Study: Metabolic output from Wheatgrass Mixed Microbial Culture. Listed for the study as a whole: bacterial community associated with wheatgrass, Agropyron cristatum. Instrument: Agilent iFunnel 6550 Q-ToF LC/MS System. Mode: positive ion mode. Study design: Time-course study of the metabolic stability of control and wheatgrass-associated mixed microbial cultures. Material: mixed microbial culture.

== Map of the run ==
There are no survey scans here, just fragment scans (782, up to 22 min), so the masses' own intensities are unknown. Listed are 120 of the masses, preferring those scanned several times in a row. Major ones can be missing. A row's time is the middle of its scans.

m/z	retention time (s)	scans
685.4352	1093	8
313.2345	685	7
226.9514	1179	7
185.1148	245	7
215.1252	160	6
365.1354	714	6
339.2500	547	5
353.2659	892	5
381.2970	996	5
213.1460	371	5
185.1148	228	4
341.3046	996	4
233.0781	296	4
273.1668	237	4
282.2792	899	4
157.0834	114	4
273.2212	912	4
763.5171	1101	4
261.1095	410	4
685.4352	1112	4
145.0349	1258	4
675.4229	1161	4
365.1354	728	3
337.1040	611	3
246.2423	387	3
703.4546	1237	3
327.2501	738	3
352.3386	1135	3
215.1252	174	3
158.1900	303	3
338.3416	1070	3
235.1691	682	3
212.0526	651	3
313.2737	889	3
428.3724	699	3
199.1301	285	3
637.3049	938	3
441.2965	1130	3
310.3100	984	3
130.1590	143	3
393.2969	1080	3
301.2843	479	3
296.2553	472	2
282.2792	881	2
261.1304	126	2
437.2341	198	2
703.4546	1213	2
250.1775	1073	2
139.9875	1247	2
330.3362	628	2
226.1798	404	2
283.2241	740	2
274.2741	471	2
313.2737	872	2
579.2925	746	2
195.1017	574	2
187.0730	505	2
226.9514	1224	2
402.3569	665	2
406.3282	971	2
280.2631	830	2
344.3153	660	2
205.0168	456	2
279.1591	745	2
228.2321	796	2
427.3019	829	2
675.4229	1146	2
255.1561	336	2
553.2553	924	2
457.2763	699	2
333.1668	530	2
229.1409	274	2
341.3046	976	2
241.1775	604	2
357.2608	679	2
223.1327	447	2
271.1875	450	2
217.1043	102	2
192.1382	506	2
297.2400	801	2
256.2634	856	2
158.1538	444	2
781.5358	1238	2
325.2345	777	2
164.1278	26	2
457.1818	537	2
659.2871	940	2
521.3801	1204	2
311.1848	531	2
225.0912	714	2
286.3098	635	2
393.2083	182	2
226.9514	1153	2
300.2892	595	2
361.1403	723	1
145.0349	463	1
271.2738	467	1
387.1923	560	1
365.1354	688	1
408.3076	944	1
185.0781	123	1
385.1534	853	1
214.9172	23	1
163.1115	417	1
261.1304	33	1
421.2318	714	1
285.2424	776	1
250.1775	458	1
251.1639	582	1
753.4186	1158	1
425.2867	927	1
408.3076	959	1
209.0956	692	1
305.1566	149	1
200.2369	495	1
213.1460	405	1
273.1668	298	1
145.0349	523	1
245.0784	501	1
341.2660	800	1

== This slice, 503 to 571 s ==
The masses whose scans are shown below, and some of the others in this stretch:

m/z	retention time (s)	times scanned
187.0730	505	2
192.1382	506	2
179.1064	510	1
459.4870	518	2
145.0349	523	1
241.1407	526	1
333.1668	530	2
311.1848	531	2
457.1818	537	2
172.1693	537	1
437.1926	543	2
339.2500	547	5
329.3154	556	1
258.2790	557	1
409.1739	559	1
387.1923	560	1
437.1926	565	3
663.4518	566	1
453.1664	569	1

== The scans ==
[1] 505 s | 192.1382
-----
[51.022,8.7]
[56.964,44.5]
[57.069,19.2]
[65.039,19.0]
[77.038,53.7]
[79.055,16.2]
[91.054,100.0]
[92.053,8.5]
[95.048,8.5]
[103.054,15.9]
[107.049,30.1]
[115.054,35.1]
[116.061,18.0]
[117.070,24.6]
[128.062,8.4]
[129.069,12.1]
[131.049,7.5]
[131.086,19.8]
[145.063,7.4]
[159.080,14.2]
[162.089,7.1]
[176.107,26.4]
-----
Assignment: Likely formula C12H17NO ([M+H]+, ion C12H18NO+). Confidence 0.76.
Assigned peaks: m/z 51.022 C4H3+ (C8H15NO lost) | m/z 57.069 C4H9+ (C8H9NO lost) | m/z 65.039 C5H5+ (C7H13NO lost) | m/z 77.038 C6H5+ (C6H13NO lost) | m/z 79.055 C6H7+ (C6H11NO lost) | m/z 91.054 C7H7+ (C5H11NO lost) | m/z 103.054 C8H7+ (C4H11NO lost) | m/z 107.049 C7H7O+ (C5H11N lost) | m/z 115.054 C9H7+ | m/z 117.070 C9H9+ (C3H9NO lost) | m/z 129.069 C10H9+ | m/z 131.086 C10H11+ (C2H7NO lost) | m/z 176.107 C11H14NO+ (CH4 lost)

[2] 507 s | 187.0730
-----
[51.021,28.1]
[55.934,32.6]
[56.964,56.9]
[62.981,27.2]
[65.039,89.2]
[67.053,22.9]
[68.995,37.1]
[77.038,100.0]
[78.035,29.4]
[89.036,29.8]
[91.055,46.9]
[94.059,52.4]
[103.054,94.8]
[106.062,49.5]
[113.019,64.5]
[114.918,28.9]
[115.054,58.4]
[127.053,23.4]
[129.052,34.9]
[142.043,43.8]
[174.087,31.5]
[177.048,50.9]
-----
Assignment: Ion formula probably C10H12NaO2+. Much of the strong signal is not assigned to this ion.

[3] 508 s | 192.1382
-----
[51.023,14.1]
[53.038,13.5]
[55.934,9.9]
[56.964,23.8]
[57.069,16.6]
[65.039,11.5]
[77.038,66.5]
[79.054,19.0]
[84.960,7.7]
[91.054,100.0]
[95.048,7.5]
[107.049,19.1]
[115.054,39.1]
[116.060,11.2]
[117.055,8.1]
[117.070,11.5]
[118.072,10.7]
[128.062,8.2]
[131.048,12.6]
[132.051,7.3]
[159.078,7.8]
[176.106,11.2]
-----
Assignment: Likely formula C12H17NO ([M+H]+, ion C12H18NO+). Confidence 0.75.
Assigned peaks: m/z 51.023 C4H3+ (C8H15NO lost) | m/z 53.038 C4H5+ (C8H13NO lost) | m/z 57.069 C4H9+ (C8H9NO lost) | m/z 65.039 C5H5+ (C7H13NO lost) | m/z 77.038 C6H5+ (C6H13NO lost) | m/z 79.054 C6H7+ (C6H11NO lost) | m/z 91.054 C7H7+ (C5H11NO lost) | m/z 95.048 C6H7O+ (C6H11N lost) | m/z 107.049 C7H7O+ (C5H11N lost) | m/z 115.054 C9H7+ | m/z 117.070 C9H9+ (C3H9NO lost) | m/z 176.106 C11H14NO+ (CH4 lost)

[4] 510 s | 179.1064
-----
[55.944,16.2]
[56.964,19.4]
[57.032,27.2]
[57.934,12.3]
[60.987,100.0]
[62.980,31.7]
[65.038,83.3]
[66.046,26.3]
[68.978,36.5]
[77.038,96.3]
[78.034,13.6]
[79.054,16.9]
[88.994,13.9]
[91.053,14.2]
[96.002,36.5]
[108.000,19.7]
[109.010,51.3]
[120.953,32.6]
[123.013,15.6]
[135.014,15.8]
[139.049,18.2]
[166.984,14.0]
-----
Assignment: Likely formula C11H14O2 ([M+H]+, ion C11H15O2+). Much of the strong signal is not assigned to this ion.

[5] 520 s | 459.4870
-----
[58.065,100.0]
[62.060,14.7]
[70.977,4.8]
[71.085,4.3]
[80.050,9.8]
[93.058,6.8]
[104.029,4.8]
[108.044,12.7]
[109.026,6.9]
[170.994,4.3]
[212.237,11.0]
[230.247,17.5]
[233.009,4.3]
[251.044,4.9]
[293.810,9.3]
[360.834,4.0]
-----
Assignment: Low-mass fragments fit 80.050 C5H6N+, 62.060 C2H8NO+, 58.065 C3H8N+.

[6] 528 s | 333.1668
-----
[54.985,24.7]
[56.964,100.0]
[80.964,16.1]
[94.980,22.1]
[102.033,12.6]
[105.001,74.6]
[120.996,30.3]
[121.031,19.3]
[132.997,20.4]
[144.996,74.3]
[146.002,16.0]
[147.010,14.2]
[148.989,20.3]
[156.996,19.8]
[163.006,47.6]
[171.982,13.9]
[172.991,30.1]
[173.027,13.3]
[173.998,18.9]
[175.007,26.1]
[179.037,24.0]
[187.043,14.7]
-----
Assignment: Ion formula probably C15H21N6O3+. A better scan would help confirm this. Much of the strong signal is not assigned to this ion.

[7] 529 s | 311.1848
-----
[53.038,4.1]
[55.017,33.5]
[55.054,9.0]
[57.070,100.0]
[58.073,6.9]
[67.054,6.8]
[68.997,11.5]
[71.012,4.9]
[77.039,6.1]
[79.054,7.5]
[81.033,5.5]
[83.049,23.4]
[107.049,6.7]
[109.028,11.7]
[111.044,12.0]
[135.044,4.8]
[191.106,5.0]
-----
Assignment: Ion formula probably C17H27O5+. A better scan would help confirm this. Confidence 0.79.
Assigned peaks: m/z 53.038 C4H5+ | m/z 55.017 C3H3O+ | m/z 55.054 C4H7+ | m/z 57.070 C4H9+ | m/z 67.054 C5H7+ | m/z 68.997 C3HO2+ | m/z 71.012 C3H3O2+ | m/z 77.039 C6H5+ | m/z 79.054 C6H7+ | m/z 81.033 C5H5O+ | m/z 83.049 C5H7O+ | m/z 107.049 C7H7O+ | m/z 109.028 C6H5O2+ | m/z 111.044 C6H7O2+ | m/z 135.044 C8H7O2+ (C9H20O3 lost) | m/z 191.106 C12H15O2+ (C5H12O3 lost)

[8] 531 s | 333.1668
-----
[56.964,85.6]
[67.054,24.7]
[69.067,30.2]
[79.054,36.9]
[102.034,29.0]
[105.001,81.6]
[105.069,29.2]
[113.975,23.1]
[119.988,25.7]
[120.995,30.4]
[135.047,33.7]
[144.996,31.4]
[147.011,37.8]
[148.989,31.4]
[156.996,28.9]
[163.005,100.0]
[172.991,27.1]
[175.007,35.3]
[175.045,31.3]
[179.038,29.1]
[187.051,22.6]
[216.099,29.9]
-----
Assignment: Ion formula probably C15H21N6O3+. A better scan would help confirm this. Much of the strong signal is not assigned to this ion.

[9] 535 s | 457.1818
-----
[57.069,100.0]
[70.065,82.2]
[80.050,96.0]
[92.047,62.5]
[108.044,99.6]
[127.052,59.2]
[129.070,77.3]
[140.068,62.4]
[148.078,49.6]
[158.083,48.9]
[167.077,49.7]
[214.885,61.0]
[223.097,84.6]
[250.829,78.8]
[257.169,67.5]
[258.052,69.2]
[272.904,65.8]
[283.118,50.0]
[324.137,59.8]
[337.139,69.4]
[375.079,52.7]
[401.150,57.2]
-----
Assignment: Low-mass fragments fit 129.070 C10H9+, 108.044 C6H6NO+, 80.050 C5H6N+, 70.065 C4H8N+, 57.069 C4H9+. Often a marker: 70.065 (proline immonium); isomers are possible.

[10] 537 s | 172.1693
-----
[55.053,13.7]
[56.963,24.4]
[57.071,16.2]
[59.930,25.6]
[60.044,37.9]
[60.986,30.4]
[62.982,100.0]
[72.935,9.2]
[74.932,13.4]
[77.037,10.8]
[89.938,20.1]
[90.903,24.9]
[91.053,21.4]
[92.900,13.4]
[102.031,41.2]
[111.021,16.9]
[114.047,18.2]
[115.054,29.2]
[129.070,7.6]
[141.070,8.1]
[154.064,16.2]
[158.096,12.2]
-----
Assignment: Ion formula probably C10H22NO+. Much of the strong signal is not assigned to this ion.

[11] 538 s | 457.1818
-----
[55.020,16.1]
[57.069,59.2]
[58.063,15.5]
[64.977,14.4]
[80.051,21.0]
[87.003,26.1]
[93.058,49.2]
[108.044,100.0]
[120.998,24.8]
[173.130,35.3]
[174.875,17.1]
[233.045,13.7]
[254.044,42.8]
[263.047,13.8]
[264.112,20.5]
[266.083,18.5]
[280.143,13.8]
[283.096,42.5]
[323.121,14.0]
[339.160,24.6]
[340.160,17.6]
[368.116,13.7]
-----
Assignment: Low-mass fragments fit 108.044 C6H6NO+.

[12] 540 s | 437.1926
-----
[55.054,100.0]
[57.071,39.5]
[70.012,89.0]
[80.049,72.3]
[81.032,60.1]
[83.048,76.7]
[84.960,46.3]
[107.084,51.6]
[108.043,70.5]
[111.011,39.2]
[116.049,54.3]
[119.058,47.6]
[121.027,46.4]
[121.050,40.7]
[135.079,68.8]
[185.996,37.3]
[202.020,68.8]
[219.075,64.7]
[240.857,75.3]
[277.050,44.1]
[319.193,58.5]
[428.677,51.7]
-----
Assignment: Low-mass fragments fit 116.049 C8H6N+, 80.049 C5H6N+, 55.054 C4H7+.

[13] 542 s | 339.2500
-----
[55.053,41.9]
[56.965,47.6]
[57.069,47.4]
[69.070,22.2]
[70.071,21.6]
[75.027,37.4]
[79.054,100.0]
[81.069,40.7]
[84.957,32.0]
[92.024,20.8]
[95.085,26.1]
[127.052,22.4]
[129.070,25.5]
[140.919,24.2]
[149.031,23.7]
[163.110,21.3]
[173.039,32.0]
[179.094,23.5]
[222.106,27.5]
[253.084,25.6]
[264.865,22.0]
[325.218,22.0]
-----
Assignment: Low-mass fragments fit 129.070 C10H9+, 95.085 C7H11+, 92.024 C4H2N3+, 81.069 C6H9+, 79.054 C6H7+, 69.070 C5H9+, 55.053 C4H7+.

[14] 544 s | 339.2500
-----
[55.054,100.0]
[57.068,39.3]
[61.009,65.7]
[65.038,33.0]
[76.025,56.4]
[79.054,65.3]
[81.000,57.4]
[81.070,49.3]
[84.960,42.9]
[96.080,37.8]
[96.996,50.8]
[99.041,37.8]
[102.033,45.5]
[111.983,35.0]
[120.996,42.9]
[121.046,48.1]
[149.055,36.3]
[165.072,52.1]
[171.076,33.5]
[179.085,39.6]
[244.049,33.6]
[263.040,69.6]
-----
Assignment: Low-mass fragments fit 102.033 C7H4N+, 96.080 C6H10N+, 81.070 C6H9+, 79.054 C6H7+, 65.038 C5H5+, 55.054 C4H7+.

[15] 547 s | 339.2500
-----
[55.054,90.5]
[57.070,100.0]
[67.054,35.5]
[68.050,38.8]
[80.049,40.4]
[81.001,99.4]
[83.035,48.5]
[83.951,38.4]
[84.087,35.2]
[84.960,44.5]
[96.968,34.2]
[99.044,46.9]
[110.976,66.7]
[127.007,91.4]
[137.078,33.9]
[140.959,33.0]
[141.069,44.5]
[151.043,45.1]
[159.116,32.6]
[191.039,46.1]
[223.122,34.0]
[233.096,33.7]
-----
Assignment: Low-mass fragments fit 99.044 C5H7O2+, 80.049 C5H6N+, 67.054 C5H7+, 57.070 C4H9+, 55.054 C4H7+.

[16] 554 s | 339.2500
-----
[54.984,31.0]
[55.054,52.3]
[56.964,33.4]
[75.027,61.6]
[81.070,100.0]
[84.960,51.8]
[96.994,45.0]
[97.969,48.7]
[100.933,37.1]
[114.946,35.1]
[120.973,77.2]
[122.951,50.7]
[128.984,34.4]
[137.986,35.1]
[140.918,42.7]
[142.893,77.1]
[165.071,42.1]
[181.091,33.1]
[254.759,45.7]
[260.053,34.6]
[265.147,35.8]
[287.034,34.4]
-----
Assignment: Low-mass fragments fit 81.070 C6H9+, 55.054 C4H7+.

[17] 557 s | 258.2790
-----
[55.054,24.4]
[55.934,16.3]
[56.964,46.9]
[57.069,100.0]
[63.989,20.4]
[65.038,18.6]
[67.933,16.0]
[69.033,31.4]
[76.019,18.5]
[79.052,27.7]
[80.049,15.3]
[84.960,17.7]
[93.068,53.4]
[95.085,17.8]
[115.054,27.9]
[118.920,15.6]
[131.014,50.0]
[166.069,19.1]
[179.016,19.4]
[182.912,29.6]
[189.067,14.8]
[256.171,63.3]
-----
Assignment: Ion formula probably C16H36NO+. Much of the strong signal is not assigned to this ion.

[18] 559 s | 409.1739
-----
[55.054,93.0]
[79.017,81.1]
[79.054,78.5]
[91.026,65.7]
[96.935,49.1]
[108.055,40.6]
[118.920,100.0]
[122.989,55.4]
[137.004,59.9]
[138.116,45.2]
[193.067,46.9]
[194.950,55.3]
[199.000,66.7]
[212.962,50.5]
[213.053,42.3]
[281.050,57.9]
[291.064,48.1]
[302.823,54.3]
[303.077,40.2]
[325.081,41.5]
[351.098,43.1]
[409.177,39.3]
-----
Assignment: Ion formula probably C19H31NaO6P+. Another ion of the same compound would help confirm this. Much of the strong signal is not assigned to this ion.

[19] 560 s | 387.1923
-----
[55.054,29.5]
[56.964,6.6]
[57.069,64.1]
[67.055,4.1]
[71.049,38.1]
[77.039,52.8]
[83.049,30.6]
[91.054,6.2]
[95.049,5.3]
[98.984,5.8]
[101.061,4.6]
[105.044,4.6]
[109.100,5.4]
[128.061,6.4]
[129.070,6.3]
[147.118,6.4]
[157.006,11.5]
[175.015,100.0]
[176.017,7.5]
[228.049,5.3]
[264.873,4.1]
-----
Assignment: Likely formula C19H31O6P ([M+H]+, ion C19H32O6P+). Confidence 0.71.
Chance of each structure for C19H31O6P [M+H]+: CC(C)(C)c1ccc(OP2(=O)OCC(CO)(CO)CO2)c(C(C)(C)C)c1 (in silico), p=17% | not listed, p=83%
Assigned peaks: m/z 55.054 C4H7+ | m/z 57.069 C4H9+ | m/z 67.055 C5H7+ | m/z 71.049 C4H7O+ | m/z 77.039 C6H5+ | m/z 83.049 C5H7O+ | m/z 91.054 C7H7+ | m/z 95.049 C6H7O+ | m/z 98.984 H4O4P+ | m/z 129.070 C10H9+ | m/z 157.006 C6H6O3P+ | m/z 175.015 C6H8O4P+

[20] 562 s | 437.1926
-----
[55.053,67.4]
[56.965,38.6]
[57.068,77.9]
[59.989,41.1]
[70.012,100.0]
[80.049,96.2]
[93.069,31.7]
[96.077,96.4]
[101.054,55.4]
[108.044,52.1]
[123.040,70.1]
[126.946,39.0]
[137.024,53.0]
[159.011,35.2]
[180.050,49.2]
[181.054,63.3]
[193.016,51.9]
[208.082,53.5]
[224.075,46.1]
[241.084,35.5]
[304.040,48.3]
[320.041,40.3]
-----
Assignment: Low-mass fragments fit 80.049 C5H6N+.

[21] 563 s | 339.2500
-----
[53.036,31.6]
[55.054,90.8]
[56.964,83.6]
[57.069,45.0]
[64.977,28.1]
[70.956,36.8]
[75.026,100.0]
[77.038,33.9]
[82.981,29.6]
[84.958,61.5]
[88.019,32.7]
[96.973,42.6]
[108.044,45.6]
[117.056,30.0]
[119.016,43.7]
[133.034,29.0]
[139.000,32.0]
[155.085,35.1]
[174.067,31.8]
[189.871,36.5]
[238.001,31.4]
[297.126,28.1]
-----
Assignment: Low-mass fragments fit 108.044 C6H6NO+, 77.038 C6H5+, 55.054 C4H7+.

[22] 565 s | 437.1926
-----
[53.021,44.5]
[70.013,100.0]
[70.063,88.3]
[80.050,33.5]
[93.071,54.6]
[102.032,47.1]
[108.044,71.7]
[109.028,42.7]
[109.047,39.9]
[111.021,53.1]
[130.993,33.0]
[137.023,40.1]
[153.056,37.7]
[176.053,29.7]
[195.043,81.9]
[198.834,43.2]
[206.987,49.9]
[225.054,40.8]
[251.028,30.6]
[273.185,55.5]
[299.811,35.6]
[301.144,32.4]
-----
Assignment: Low-mass fragments fit 108.044 C6H6NO+, 80.050 C5H6N+.

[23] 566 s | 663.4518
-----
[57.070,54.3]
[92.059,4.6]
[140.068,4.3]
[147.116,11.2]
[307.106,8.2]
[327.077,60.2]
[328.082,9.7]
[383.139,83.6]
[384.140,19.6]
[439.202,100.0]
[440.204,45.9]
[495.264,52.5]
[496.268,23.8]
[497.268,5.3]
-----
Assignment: [M+H]+ of C42H63O4P; probably Tris(2,4-di-tert-butylphenyl)phosphate, CC(C)(C)c1ccc(OP(=O)(Oc2ccc(C(C)(C)C)cc2C(C)(C)C)Oc2ccc(C(C)(C)C)cc2C(C)(C)C)c(C(C)(C)C)c1 or a near isomer. Confidence 0.75. Likely class: Organic phosphoric acids and derivatives.
Chance of each structure for C42H63O4P [M+H]+: Tris(2,4-di-tert-butylphenyl)phosphate, CC(C)(C)c1ccc(OP(=O)(Oc2ccc(C(C)(C)C)cc2C(C)(C)C)Oc2ccc(C(C)(C)C)cc2C(C)(C)C)c(C(C)(C)C)c1, p=40% | tris(3,5-ditert-butylphenyl) phosphate, CC(C)(C)c1cc(OP(=O)(Oc2cc(C(C)(C)C)cc(C(C)(C)C)c2)Oc2cc(C(C)(C)C)cc(C(C)(C)C)c2)cc(C(C)(C)C)c1, p=3% | not listed, p=57%
Assigned peaks: m/z 57.070 C4H9+ | m/z 327.077 C18H16O4P+ | m/z 383.139 C22H24O4P+ | m/z 439.202 C26H32O4P+ | m/z 495.264 C30H40O4P+ (C12H24 lost)

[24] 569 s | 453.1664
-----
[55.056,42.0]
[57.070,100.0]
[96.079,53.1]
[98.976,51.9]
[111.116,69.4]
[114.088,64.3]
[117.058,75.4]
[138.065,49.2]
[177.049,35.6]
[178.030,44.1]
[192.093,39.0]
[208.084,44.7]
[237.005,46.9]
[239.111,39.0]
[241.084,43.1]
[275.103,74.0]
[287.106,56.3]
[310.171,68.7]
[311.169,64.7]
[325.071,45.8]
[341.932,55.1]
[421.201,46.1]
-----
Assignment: Low-mass fragments fit 111.116 C8H15+, 57.070 C4H9+.

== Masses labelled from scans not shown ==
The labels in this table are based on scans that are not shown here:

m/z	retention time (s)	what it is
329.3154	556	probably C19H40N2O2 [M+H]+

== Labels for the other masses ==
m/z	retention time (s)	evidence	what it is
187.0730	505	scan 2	tentatively C10H12NaO2+ (the spectrum may be mixed)
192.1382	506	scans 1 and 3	probably C12H17NO [M+H]+
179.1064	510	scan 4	probably C11H14O2 [M+H]+ (the spectrum may be mixed)
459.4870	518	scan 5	unassigned
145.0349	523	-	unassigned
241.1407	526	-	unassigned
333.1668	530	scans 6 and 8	tentatively C15H21N6O3+ (the spectrum may be mixed)
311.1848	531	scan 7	tentatively C17H27O5+
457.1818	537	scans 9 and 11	unassigned
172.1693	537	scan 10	tentatively C10H22NO+ (the spectrum may be mixed)
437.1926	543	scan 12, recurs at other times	unassigned (perhaps background, or a peak's tail)
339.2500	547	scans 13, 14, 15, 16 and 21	unassigned
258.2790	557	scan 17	tentatively C16H36NO+ (the spectrum may be mixed)
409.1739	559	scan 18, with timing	probably [M+Na]+ of the molecule that gives 387.1923 (C19H31O6P)
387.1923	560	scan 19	probably C19H31O6P [M+H]+
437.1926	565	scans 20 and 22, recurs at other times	unassigned (perhaps background, or a peak's tail)
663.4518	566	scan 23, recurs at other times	likely Tris(2,4-di-tert-butylphenyl)phosphate or an isomer, C42H63O4P [M+H]+, usually a lab contaminant (perhaps background, or a peak's tail)
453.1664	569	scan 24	unassigned

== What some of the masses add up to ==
- At 560 s, 2 masses probably come from one molecule, C19H31O6P: 387.1923 [M+H]+ and 409.1739 [M+Na]+.